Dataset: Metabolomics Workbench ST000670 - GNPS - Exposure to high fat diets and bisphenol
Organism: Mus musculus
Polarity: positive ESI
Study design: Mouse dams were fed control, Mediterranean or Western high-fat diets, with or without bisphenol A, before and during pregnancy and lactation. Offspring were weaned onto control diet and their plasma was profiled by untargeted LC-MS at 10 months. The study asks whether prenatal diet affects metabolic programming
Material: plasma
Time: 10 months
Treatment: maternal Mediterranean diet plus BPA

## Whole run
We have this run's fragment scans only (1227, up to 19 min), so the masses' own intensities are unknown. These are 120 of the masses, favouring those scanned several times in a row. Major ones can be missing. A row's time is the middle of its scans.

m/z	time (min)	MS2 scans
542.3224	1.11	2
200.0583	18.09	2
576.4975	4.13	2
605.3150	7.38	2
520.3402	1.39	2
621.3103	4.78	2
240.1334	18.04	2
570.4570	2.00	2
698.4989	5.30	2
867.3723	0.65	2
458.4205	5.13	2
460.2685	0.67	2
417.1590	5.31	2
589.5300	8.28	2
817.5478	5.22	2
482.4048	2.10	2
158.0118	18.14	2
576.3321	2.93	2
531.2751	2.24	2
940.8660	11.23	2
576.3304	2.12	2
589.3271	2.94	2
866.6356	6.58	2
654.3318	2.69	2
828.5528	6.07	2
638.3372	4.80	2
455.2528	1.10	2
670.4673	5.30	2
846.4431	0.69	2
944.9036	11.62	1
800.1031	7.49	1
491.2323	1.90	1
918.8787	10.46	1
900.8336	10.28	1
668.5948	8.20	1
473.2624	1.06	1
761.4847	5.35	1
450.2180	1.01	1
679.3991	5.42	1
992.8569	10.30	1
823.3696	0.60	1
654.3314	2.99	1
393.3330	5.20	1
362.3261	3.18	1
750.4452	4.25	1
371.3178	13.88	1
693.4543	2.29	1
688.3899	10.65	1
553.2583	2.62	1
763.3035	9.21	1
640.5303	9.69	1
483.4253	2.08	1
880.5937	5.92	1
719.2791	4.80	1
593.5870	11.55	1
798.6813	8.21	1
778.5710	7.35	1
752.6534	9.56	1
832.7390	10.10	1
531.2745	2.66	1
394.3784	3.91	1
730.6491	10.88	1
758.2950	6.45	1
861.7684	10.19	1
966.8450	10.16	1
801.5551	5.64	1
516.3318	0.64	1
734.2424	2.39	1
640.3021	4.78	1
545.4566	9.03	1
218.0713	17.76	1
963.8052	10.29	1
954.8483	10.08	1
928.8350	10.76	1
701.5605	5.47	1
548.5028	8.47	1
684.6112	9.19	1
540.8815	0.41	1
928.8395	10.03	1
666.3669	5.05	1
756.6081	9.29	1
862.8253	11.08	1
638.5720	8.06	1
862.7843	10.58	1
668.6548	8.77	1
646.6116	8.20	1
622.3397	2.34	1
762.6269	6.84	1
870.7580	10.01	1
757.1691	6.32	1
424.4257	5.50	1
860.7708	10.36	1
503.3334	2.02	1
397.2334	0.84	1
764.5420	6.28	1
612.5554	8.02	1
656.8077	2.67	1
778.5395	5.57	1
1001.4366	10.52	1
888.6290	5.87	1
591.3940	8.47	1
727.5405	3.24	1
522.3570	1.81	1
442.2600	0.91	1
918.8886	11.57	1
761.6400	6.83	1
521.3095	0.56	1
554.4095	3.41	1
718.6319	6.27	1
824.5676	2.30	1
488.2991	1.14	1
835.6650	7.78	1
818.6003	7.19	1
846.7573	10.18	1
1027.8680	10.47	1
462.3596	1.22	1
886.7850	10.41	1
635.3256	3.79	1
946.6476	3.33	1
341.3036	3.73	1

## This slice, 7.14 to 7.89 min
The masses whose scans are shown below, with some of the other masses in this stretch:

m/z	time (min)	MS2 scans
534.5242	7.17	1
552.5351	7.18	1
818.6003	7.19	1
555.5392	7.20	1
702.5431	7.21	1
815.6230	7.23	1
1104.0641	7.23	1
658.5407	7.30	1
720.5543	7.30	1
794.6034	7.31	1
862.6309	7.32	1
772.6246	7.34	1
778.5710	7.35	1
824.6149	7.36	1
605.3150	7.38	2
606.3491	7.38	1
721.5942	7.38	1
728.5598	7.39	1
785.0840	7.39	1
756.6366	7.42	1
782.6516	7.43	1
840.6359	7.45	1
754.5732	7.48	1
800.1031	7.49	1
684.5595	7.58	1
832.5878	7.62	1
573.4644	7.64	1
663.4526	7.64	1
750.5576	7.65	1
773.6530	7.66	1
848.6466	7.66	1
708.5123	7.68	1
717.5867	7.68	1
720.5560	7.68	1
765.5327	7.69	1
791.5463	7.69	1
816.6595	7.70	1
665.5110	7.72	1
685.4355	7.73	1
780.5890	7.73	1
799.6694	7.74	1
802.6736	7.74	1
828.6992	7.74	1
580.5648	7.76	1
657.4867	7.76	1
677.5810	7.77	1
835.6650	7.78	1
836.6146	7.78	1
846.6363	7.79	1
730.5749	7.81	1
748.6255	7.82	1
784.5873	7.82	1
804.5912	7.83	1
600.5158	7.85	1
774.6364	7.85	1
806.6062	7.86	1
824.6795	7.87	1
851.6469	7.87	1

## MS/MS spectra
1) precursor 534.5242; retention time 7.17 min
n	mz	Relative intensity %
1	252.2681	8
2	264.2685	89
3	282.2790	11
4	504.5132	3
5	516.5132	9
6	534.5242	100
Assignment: The ion is C35H68NO2+. Confidence 1.00.
Peak assignments:
534.5242 precursor
516.5132 C35H66NO+
282.2790 C18H36NO+
264.2685 C18H34N+
252.2681 C17H34N+

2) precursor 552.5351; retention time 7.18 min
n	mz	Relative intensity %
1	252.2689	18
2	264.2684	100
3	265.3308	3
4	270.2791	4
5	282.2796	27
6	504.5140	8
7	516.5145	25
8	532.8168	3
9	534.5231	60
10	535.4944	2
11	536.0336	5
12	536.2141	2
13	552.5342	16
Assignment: Level 3: Cer 18:1;O2/17:0 | C35H69NO3 | [M+H]+.
Peak assignments:
552.5342 precursor
534.5231 C35H68NO2+
516.5145 C35H66NO+
504.5140 C34H66NO+
282.2796 C18H36NO+
270.2791 C17H36NO+
264.2684 C18H34N+
252.2689 C17H34N+

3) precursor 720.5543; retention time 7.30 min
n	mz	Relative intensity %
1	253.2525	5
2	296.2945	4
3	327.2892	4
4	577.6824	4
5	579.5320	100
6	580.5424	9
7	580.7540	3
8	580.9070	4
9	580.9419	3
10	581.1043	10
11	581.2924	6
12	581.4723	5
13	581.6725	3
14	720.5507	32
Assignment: Level 3: PE 34:0 | C39H78NO8P | [M+H]+. Sum composition; the individual chains are not resolved.
Peak assignments:
720.5507 precursor
579.5320 C37H71O4+
327.2892 C20H39O3+
253.2525 C17H33O+

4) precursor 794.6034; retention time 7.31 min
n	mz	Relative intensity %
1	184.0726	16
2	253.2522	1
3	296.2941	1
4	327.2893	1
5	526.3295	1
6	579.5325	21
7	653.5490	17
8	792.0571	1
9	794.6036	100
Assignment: Likely the lipid PC O-36:2 (C44H86NO7P, [M+Na]+). This ion alone may not settle the call. Confidence 0.88.

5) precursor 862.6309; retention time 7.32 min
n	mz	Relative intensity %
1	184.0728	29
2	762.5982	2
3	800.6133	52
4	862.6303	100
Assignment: Lipid: PC 42:6 (C50H88NO8P, [M+H]+).
Peak assignments:
862.6303 precursor
184.0728 C5H15NO4P+

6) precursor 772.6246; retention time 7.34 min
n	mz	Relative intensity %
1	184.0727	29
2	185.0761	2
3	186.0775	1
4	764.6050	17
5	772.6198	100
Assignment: Comes out with scan 4, and together they fit one molecule, C44H86NO7P, as [M+Na]+ there and [M+H]+ here. Lipid PC O-36:2 (C44H86NO7P, [M+H]+); chains and positions are not fixed. Confidence 0.96.
Peak assignments:
772.6198 precursor
184.0727 C5H15NO4P+

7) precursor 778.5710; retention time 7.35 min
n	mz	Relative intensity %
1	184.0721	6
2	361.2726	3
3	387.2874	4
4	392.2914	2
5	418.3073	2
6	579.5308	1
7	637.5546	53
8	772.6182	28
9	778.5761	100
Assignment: The ion is C45H81NO7P+. Confidence 0.97.
Peak assignments:
778.5761 precursor
637.5546 C43H73O3+
387.2874 C25H39O3+
361.2726 C23H37O3+
184.0721 C5H15NO4P+

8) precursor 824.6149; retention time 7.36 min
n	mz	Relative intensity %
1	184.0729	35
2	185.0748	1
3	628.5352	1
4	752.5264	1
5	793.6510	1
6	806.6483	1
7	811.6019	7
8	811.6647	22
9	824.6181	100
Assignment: Best ion formula, uncertain: C47H87NO8P+. Confidence 0.79.
Peak assignments:
824.6181 precursor
184.0729 C5H15NO4P+

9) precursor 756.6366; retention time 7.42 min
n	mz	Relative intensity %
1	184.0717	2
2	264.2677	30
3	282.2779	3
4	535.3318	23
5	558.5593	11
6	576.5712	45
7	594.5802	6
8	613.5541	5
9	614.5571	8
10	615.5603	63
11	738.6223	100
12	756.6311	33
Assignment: Level 3: HexCer 18:1;O2/20:0 | C44H85NO8 | [M+H]+.
Peak assignments:
756.6311 precursor
738.6223 C44H84NO7+
613.5541 C41H73O3+
594.5802 C38H76NO3+
576.5712 C38H74NO2+
558.5593 C38H72NO+
264.2677 C18H34N+

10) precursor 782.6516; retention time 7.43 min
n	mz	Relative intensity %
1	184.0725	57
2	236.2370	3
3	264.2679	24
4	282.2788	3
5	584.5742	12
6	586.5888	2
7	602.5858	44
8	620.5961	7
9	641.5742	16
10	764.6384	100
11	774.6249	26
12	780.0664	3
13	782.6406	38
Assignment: Precursor loses H2O to 764.6384, C6H12O6 to 602.5858. No formula scored well. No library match.

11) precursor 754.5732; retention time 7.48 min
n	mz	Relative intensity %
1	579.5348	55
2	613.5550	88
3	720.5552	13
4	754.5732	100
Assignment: Best ion formula, uncertain: C43H81NO7P+. Confidence 0.85.
Peak assignments:
754.5732 precursor
613.5550 C41H73O3+
579.5348 C37H71O4+

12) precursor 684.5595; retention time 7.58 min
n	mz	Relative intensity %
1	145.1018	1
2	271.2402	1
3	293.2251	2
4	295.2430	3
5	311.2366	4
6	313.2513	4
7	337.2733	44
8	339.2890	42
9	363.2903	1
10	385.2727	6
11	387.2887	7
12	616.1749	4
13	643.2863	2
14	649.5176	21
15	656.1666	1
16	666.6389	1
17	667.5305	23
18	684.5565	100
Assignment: Level 3: DG 40:7 | C43H70O5 | [M+NH4]+. Only the total of carbons and double bonds is known.
Peak assignments:
684.5565 precursor
667.5305 C43H71O5+
649.5176 C43H69O4+
387.2887 C25H39O3+
385.2727 C25H37O3+
339.2890 C21H39O3+
337.2733 C21H37O3+
313.2513 C22H33O+
311.2366 C22H31O+
295.2430 C22H31+
293.2251 C22H29+

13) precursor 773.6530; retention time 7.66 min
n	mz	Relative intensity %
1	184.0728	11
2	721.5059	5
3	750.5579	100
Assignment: Best ion formula, uncertain: C44H90N2O6P+. Much of the strong signal is not assigned to this ion.

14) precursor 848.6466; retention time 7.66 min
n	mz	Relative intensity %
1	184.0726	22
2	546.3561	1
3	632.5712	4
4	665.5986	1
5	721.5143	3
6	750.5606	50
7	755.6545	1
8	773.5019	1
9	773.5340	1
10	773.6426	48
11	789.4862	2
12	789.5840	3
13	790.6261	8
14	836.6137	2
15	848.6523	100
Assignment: Best ion formula, uncertain: C50H91NO7P+. This scan alone may not settle the call. Confidence 0.67.
Peak assignments:
848.6523 precursor
790.6261 C48H87O6P+•
789.5840 C47H82O7P+
750.5606 C47H77NO4P+
721.5143 C42H74O7P+
632.5712 C37H79NO4P+
184.0726 C5H15NO4P+

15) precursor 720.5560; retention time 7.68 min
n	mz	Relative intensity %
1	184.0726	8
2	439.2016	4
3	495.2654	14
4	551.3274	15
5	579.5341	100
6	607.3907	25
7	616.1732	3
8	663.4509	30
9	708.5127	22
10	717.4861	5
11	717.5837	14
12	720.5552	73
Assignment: The ion is C39H79NO8P+.

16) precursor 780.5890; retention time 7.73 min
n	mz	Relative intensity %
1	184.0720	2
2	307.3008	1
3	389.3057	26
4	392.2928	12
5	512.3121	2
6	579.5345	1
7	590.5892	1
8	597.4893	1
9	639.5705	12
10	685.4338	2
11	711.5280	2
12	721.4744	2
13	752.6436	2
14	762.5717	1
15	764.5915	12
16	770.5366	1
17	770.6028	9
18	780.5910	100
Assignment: The ion is C45H83NO7P+. Confidence 1.00.
Peak assignments:
780.5910 precursor
711.5280 C41H76O7P+
639.5705 C43H75O3+
590.5892 C39H76NO2+
512.3121 C27H47NO6P+
389.3057 C25H41O3+
307.3008 C21H39O+
184.0720 C5H15NO4P+

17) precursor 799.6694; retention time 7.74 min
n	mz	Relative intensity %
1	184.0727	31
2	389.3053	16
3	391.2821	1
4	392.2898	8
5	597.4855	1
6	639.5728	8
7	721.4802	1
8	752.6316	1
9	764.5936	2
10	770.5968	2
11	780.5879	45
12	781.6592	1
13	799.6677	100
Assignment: SM 41:2;O2, C46H91N2O6P, [M+H]+; sphingomyelin by its class-specific fragments. Sum composition; the individual chains are not resolved.
Peak assignments:
799.6677 precursor
639.5728 C43H75O3+
392.2898 C20H43NO4P+
184.0727 C5H15NO4P+

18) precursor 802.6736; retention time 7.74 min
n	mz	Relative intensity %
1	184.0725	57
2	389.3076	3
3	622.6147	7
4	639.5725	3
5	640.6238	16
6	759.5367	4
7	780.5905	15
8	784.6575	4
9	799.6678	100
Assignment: Best ion formula, uncertain: C45H93N3O6P+. This ion alone may not settle the call.

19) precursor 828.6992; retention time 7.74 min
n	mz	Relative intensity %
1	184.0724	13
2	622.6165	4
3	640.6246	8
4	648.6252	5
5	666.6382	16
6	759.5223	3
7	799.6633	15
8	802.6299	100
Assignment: Best ion formula, uncertain: C48H94NO9+. This scan alone may not settle the call. Much of the strong signal is not assigned to this ion.

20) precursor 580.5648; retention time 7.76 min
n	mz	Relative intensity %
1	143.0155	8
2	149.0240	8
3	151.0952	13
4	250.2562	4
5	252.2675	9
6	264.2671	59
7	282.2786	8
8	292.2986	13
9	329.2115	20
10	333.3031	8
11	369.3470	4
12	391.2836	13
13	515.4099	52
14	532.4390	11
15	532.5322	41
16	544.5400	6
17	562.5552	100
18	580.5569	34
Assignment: Cer 18:1;O2/19:0, C37H73NO3, [M+H]+; ceramide by its class-specific fragments.
Peak assignments:
562.5552 C37H72NO2+
292.2986 C20H38N+
282.2786 C18H36NO+
264.2671 C18H34N+
252.2675 C17H34N+

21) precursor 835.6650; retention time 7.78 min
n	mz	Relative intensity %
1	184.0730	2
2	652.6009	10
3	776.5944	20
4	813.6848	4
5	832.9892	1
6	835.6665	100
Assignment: Lipid SM 42:2;O2 (C47H93N2O6P, [M+Na]+); chains and positions are not fixed. Confidence 0.95.
Peak assignments:
835.6665 precursor
776.5944 C44H84NNaO6P+

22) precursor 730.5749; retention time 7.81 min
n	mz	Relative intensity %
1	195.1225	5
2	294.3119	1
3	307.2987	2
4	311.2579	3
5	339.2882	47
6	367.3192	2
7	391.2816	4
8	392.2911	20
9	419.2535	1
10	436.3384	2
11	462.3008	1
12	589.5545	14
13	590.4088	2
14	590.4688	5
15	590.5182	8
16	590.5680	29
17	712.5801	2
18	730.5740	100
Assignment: Tentatively the lipid PE O-36:2 (C41H80NO7P, [M+H]+). Confidence 0.50.
Peak assignments:
730.5740 precursor
589.5545 C39H73O3+
392.2911 C20H43NO4P+
391.2816 C24H39O4+
367.3192 C23H43O3+
339.2882 C21H39O3+
311.2579 C19H35O3+

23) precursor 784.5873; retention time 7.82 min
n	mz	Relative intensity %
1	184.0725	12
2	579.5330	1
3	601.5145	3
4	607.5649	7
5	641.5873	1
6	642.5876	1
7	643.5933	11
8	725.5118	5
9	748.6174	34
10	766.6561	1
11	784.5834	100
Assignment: Best ion formula, uncertain: C44H83NO8P+. Confidence 0.79. Likely class: Glycerophospholipids.
Peak assignments:
784.5834 precursor
725.5118 C41H74O8P+
607.5649 C39H75O4+
184.0725 C5H15NO4P+

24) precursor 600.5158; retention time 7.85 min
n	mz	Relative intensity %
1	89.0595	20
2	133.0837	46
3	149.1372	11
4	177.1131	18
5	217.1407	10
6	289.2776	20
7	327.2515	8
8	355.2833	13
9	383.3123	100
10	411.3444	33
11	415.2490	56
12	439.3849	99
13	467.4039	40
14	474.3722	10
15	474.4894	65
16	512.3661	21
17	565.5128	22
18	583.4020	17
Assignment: Best ion formula, uncertain: C35H70NO6+. This scan alone may not settle the call.

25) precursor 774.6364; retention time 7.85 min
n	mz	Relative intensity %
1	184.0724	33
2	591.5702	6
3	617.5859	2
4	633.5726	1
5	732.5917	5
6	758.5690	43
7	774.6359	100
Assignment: [M+H]+ of PC O-36:1, C44H88NO7P (rule-based lipid annotation).
Peak assignments:
774.6359 precursor
732.5917 C41H83NO7P+
617.5859 C41H77O3+
591.5702 C39H75O3+
184.0724 C5H15NO4P+

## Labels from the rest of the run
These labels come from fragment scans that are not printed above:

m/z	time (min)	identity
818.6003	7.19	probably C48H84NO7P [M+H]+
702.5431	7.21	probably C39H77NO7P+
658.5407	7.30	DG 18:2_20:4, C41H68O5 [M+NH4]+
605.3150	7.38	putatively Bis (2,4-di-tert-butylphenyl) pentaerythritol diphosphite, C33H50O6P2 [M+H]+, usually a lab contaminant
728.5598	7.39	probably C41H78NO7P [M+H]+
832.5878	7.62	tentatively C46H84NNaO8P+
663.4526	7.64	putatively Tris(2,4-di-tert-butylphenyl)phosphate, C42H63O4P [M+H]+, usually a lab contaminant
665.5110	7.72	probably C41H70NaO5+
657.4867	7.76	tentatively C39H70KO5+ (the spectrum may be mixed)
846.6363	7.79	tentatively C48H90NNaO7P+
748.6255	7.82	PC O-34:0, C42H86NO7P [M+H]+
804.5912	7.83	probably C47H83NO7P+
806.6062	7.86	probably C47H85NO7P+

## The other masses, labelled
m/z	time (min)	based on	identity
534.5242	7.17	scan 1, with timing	probably [M+H-H2O]+ of the molecule that gives 552.5351 (Cer 18:1;O2/17:0)
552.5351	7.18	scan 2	Cer 18:1;O2/17:0, C35H69NO3 [M+H]+
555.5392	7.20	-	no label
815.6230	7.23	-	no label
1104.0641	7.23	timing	probably [2M+H]+ of the molecule that gives 552.5351 (Cer 18:1;O2/17:0)
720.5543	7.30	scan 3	PE 34:0, C39H78NO8P [M+H]+
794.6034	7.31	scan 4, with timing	probably [M+Na]+ of the molecule that gives 772.6246 (PC O-36:2)
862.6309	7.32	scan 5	PC 42:6, C50H88NO8P [M+H]+
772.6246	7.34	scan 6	PC O-36:2, C44H86NO7P [M+H]+
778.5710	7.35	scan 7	C45H81NO7P+
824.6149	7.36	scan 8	tentatively C47H87NO8P+
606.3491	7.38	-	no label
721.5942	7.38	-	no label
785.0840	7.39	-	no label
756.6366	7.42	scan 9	HexCer 18:1;O2/20:0, C44H85NO8 [M+H]+
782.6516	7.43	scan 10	no label
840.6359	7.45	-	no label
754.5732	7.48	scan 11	tentatively C43H81NO7P+
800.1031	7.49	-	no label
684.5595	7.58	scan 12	DG 40:7, C43H70O5 [M+NH4]+
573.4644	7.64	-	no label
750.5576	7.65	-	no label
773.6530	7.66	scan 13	tentatively C44H90N2O6P+ (the spectrum may be mixed)
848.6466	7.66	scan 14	tentatively C50H91NO7P+
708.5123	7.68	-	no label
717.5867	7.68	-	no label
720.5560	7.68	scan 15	probably C39H79NO8P+
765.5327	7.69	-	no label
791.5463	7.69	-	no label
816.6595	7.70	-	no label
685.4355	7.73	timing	probably [M+Na]+ of the molecule that gives 663.4526 (putatively Tris(2,4-di-tert-butylphenyl)phosphate), usually a lab contaminant
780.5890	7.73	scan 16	C45H83NO7P+
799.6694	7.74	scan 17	SM 41:2;O2, C46H91N2O6P [M+H]+
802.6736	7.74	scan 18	tentatively C45H93N3O6P+
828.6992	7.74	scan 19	tentatively C48H94NO9+ (the spectrum may be mixed)
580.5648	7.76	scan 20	Cer 18:1;O2/19:0, C37H73NO3 [M+H]+
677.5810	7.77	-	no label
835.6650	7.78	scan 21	SM 42:2;O2, C47H93N2O6P [M+Na]+
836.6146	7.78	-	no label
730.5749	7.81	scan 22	tentatively PE O-36:2, C41H80NO7P [M+H]+
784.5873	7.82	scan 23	tentatively C44H83NO8P+
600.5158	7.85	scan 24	tentatively C35H70NO6+
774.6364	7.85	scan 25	PC O-36:1, C44H88NO7P [M+H]+
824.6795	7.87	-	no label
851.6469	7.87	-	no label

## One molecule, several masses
- At 7.18 min, 3 masses probably come from one molecule, Cer 18:1;O2/17:0 (C35H69NO3): 552.5351 [M+H]+, 534.5242 [M+H-H2O]+ and 1104.0641 [2M+H]+.
- At 7.34 min, 2 masses probably come from one molecule, PC O-36:2 (C44H86NO7P): 772.6246 [M+H]+ and 794.6034 [M+Na]+.
- At 7.64 min, 2 masses probably come from one molecule, putatively Tris(2,4-di-tert-butylphenyl)phosphate (C42H63O4P), usually a lab contaminant: 663.4526 [M+H]+ and 685.4355 [M+Na]+.